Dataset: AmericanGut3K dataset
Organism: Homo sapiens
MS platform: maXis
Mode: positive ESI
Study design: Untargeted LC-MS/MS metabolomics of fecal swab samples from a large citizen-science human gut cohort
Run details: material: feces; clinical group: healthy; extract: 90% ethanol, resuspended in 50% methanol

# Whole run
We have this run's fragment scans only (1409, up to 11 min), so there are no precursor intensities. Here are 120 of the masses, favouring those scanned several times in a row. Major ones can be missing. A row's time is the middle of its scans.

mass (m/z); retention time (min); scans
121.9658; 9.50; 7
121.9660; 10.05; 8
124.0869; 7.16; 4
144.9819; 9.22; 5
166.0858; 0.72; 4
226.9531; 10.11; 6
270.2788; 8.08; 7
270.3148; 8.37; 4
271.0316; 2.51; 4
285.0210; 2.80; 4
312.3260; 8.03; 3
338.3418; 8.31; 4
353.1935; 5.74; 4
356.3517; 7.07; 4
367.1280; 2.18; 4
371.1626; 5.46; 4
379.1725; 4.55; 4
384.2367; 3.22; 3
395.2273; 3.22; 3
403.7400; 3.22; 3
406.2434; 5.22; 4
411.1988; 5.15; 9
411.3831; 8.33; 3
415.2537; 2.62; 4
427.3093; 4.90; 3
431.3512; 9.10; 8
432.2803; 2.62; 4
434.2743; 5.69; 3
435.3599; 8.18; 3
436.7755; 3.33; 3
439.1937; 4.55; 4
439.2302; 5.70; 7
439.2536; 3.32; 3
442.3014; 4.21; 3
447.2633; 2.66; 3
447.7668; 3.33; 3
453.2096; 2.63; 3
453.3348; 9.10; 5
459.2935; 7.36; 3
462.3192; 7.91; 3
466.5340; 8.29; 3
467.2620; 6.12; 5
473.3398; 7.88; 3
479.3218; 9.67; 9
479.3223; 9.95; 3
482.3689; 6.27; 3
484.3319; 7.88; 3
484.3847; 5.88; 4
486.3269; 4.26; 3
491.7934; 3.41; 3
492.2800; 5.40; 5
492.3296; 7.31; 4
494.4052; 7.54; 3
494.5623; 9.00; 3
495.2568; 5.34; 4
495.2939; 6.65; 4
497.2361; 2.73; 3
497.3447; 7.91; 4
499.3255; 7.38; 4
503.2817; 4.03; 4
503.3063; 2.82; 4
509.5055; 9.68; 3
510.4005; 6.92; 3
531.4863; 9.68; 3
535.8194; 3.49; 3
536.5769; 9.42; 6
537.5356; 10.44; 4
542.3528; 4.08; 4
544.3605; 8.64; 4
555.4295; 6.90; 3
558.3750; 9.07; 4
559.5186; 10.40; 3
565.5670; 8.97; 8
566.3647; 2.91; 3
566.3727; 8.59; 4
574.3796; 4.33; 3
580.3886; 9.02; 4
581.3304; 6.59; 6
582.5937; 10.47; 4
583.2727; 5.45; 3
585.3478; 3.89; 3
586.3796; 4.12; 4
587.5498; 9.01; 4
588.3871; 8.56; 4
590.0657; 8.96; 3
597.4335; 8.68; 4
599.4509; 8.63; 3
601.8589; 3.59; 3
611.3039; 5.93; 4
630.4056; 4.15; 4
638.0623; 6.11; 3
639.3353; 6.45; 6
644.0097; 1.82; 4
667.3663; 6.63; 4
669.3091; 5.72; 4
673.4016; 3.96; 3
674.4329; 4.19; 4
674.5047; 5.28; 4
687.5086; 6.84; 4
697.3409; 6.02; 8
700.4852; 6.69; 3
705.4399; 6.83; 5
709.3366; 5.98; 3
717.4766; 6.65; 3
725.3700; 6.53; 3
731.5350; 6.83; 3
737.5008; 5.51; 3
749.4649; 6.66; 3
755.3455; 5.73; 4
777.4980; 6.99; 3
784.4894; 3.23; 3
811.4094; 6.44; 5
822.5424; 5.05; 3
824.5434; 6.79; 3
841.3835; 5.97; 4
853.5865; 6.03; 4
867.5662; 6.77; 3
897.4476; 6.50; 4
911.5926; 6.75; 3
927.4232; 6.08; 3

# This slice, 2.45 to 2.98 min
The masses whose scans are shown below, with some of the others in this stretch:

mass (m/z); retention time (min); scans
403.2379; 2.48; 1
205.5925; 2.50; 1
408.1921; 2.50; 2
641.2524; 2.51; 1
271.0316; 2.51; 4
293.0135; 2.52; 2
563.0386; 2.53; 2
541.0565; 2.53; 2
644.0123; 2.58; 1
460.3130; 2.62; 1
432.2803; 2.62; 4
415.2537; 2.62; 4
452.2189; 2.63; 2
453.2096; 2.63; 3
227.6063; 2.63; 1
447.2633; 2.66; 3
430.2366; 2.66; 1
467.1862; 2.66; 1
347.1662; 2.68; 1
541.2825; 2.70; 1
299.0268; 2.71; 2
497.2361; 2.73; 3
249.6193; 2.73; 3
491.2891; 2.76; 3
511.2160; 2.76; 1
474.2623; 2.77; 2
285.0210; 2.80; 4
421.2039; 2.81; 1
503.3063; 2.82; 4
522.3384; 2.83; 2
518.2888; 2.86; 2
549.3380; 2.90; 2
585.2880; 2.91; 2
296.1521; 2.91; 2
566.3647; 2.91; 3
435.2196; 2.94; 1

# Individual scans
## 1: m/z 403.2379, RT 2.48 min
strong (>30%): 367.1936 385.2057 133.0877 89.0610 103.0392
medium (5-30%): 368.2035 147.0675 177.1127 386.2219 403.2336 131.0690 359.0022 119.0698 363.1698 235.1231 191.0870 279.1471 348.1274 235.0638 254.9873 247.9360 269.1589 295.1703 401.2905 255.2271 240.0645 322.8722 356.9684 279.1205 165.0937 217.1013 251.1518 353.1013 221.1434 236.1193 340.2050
Reads as metal adduct ion.

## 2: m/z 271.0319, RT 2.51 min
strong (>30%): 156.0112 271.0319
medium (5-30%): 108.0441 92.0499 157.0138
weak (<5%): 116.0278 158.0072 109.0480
C9H10N4O2S2, seen as [M+H]+. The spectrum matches sulfamethizole, Cc1nnc(NS(=O)(=O)c2ccc(N)cc2)s1 (MSI level 2).
Peaks: m/z 271.0319 precursor | m/z 156.0112 C6H6NO2S+ (*S(=O)(=O)c1ccc(N)cc1) | m/z 116.0278 C3H6N3S+ | m/z 108.0441 C6H6NO+ | m/z 92.0499 C6H6N+ (*c1ccc(N)cc1)

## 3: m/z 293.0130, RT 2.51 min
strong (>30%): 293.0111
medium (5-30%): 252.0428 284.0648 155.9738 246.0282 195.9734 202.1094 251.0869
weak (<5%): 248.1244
Comes out with scan 2, and together they fit one molecule, C9H10N4O2S2, as [M+H]+ there and [M+Na]+ here. That would make the ion C9H10N4NaO2S2+.

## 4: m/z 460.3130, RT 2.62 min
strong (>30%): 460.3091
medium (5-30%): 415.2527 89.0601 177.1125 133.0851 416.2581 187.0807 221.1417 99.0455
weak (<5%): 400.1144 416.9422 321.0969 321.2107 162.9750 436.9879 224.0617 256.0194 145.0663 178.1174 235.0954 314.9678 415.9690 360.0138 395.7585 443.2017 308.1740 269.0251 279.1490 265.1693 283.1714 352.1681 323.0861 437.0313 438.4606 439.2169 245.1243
Best ion formula, uncertain: C20H46NO10+. A better scan would help confirm this.

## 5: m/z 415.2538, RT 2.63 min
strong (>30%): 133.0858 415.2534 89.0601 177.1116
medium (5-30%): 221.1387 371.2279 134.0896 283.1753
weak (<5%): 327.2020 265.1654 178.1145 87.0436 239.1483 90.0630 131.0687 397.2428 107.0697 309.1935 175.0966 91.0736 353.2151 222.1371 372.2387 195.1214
Nonaethylene glycol, C18H38O10, [M+H]+, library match (level 2). SMILES C(COCCOCCOCCOCCOCCOCCO)OCCOCCO.
Peaks: m/z 415.2534 precursor | m/z 397.2428 C18H37O9+ (H2O lost) | m/z 371.2279 C16H35O9+ (C2H4O lost) | m/z 353.2151 C16H33O8+ (*CCOCCOCCOCCOCCOCCOCCOCCO) | m/z 327.2020 C14H31O8+ (*OCCOCCOCCOCCOCCOCCOCCO) | m/z 283.1753 C12H27O7+ (*OCCOCCOCCOCCOCCOCCO) | m/z 265.1654 C12H25O6+ (*CCOCCOCCOCCOCCOCCO) | m/z 239.1483 C10H23O6+ (*OCCOCCOCCOCCOCCO) | m/z 221.1387 C10H21O5+ (*CCOCCOCCOCCOCCO) | m/z 195.1214 C8H19O5+ (*OCCOCCOCCOCCO) | m/z 177.1116 C8H17O4+ (*CCOCCOCCOCCO) | m/z 175.0966 C8H15O4+ | m/z 133.0858 C6H13O3+ (*CCOCCOCCO) | m/z 107.0697 C4H11O3+ (*OCCOCCO) | m/z 89.0601 C4H9O2+ (*CCOCCO) | m/z 87.0436 C4H7O2+

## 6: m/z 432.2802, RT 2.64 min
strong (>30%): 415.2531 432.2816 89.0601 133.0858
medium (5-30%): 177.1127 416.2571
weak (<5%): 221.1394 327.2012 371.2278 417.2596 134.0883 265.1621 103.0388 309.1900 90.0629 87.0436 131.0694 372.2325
Appears at about the same time as scan 5, and the two masses fit one molecule, C18H38O10, as [M+H]+ there and [M+NH4]+ here. Likely Nonaethylene glycol, OCCOCCOCCOCCOCCOCCOCCOCCOCCO (C18H38O10, [M+NH4]+).
Peaks: m/z 432.2816 precursor | m/z 415.2531 C18H39O10+ (NH3 lost) | m/z 177.1127 C8H17O4+ (*CCOCCOCCOCCO) | m/z 133.0858 C6H13O3+ (*CCOCCOCCO) | m/z 89.0601 C4H9O2+ (*CCOCCO)
Candidates for C18H38O10 [M+NH4]+, with the chance of each: Nonaethylene glycol, OCCOCCOCCOCCOCCOCCOCCOCCOCCO, p=0.87 | not listed, p=0.13

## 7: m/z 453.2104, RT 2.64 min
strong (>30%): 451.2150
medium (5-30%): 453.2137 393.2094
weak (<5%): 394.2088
Appears at about the same time as scan 5, and together they fit one molecule, C18H38O10, as [M+H]+ there and [M+K]+ here. The ion is then C18H38KO10+.

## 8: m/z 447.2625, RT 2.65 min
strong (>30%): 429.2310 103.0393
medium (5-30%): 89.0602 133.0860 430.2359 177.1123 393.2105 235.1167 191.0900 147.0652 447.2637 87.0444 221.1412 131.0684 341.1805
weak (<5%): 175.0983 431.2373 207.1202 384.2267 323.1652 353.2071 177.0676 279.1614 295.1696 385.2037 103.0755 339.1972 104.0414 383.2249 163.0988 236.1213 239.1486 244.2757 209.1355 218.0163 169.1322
Low-mass fragments fit 133.0860 C6H13O3+, 103.0393 C4H7O3+, 89.0602 C4H9O2+, 87.0444 C4H7O2+. Formula candidates: C20H39N4O5S+ 0.21.

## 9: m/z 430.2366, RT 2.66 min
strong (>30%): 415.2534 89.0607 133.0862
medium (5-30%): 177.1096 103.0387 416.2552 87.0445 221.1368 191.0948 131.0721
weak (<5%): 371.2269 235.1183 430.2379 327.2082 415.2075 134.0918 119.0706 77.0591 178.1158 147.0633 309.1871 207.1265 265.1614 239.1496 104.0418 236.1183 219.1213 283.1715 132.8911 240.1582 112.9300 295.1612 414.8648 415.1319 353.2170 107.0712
Low-mass fragments fit 133.0862 C6H13O3+, 103.0387 C4H7O3+, 87.0445 C4H7O2+.

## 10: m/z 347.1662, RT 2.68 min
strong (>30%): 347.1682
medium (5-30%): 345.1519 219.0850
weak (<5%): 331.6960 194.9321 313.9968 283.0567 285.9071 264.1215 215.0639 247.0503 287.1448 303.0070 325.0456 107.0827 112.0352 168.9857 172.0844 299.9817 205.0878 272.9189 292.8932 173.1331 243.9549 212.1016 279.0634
Mass differences fit C2H4O2 to 287.1448. Low-mass fragments fit 173.1331 C13H17+.

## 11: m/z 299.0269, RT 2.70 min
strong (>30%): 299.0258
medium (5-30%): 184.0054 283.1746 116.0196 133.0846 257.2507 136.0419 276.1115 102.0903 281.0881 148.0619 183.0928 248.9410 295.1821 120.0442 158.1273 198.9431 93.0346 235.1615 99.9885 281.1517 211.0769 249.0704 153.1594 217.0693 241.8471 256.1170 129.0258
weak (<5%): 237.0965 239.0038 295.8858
Best ion formula, uncertain: C10H11N4O3S2+. A better scan would help confirm this.

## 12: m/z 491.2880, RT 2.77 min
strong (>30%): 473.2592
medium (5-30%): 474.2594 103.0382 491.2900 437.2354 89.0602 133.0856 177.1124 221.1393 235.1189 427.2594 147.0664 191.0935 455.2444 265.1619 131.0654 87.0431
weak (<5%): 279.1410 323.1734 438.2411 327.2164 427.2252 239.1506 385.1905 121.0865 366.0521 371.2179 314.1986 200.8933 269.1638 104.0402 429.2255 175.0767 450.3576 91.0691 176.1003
Mass differences fit NH3 to 474.2594. Low-mass fragments fit 103.0382 C4H7O3+, 89.0602 C4H9O2+, 87.0431 C4H7O2+.

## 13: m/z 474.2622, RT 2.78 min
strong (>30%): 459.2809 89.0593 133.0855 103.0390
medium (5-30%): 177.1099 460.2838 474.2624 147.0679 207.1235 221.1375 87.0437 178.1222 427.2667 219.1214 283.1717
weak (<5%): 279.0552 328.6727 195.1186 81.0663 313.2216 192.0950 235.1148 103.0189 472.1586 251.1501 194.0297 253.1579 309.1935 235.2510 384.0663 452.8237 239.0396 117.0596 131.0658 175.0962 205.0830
Low-mass fragments fit 103.0390 C4H7O3+, 89.0593 C4H9O2+, 87.0437 C4H7O2+.

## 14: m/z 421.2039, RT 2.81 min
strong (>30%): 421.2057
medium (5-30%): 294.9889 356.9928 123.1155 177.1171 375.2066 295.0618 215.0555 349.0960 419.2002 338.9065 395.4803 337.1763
The ion is C17H34NaO10+. Another ion of the same compound would help confirm this.

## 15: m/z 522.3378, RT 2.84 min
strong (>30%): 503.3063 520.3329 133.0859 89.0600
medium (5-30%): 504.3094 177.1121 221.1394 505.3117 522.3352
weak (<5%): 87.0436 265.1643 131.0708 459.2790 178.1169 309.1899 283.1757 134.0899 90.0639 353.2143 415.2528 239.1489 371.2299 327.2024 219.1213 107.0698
Low-mass fragments fit 133.0859 C6H13O3+, 89.0600 C4H9O2+.

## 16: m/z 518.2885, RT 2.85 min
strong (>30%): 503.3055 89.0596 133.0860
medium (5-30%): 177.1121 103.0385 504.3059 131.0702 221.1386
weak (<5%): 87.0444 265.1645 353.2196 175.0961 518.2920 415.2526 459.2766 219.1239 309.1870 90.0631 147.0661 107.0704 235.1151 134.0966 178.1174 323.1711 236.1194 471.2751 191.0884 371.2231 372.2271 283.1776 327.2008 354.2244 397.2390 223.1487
Low-mass fragments fit 133.0860 C6H13O3+, 103.0385 C4H7O3+, 89.0596 C4H9O2+.

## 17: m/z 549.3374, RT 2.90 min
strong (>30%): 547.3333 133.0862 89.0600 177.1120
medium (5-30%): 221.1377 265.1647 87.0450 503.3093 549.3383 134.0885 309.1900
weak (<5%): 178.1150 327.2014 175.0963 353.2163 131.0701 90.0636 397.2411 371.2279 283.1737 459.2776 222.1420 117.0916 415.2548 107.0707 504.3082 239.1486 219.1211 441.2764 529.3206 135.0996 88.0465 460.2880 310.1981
Low-mass fragments fit 133.0862 C6H13O3+, 89.0600 C4H9O2+.

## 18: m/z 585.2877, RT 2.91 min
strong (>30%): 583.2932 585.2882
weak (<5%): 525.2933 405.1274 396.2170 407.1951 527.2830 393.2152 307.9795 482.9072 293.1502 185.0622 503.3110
Best ion formula, uncertain: C24H50KO13+. A better scan would help confirm this.

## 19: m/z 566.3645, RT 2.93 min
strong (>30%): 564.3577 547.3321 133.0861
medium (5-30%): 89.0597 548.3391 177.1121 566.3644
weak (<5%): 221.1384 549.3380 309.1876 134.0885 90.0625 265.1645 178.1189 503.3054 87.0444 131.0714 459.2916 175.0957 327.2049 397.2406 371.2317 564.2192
Low-mass fragments fit 133.0861 C6H13O3+, 89.0597 C4H9O2+.

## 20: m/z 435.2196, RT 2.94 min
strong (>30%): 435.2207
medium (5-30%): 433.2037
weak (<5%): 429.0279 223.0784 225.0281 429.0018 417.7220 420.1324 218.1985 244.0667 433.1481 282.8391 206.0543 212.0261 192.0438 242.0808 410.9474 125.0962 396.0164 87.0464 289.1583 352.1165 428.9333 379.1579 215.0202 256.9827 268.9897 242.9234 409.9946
Best ion formula, uncertain: C18H36NaO10+. Another ion of the same compound would help confirm this.

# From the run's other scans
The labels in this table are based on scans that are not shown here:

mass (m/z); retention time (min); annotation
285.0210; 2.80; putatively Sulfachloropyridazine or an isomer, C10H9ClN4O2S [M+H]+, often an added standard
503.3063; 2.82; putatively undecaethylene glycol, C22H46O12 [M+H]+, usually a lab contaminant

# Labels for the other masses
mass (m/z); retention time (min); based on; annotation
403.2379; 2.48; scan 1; probably a metal adduct ion
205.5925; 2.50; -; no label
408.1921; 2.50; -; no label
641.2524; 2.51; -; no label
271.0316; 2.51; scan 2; putatively sulfamethizole, C9H10N4O2S2 [M+H]+, often an added standard
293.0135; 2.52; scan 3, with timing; probably [M+Na]+ of the molecule that gives 271.0316 (putatively sulfamethizole), often an added standard
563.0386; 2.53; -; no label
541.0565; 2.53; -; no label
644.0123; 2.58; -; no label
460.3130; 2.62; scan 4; tentatively C20H46NO10+
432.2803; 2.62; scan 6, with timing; probably [M+NH4]+ of the molecule that gives 415.2537 (putatively Nonaethylene glycol), usually a lab contaminant
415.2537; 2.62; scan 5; putatively Nonaethylene glycol, C18H38O10 [M+H]+, usually a lab contaminant
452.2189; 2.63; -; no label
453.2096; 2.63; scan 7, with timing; probably [M+K]+ of the molecule that gives 415.2537 (putatively Nonaethylene glycol), usually a lab contaminant
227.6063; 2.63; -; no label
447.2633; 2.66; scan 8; no label
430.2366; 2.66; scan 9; no label
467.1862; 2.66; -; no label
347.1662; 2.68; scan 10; no label
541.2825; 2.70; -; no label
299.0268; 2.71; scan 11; tentatively C10H11N4O3S2+
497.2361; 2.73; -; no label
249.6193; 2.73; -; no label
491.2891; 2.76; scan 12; no label
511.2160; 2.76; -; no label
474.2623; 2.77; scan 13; no label
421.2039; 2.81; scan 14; probably C17H34NaO10+
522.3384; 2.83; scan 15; no label
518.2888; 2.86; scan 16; no label
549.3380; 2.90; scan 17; no label
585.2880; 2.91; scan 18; tentatively C24H50KO13+
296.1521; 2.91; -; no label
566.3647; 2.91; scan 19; no label
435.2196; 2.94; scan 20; tentatively C18H36NaO10+

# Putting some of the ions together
- At 2.51 min, 2 masses probably come from one molecule, putatively sulfamethizole (C9H10N4O2S2), often an added standard: 271.0316 [M+H]+ and 293.0135 [M+Na]+.
- At 2.62 min, 3 masses probably come from one molecule, putatively Nonaethylene glycol (C18H38O10), usually a lab contaminant: 415.2537 [M+H]+, 432.2803 [M+NH4]+ and 453.2096 [M+K]+.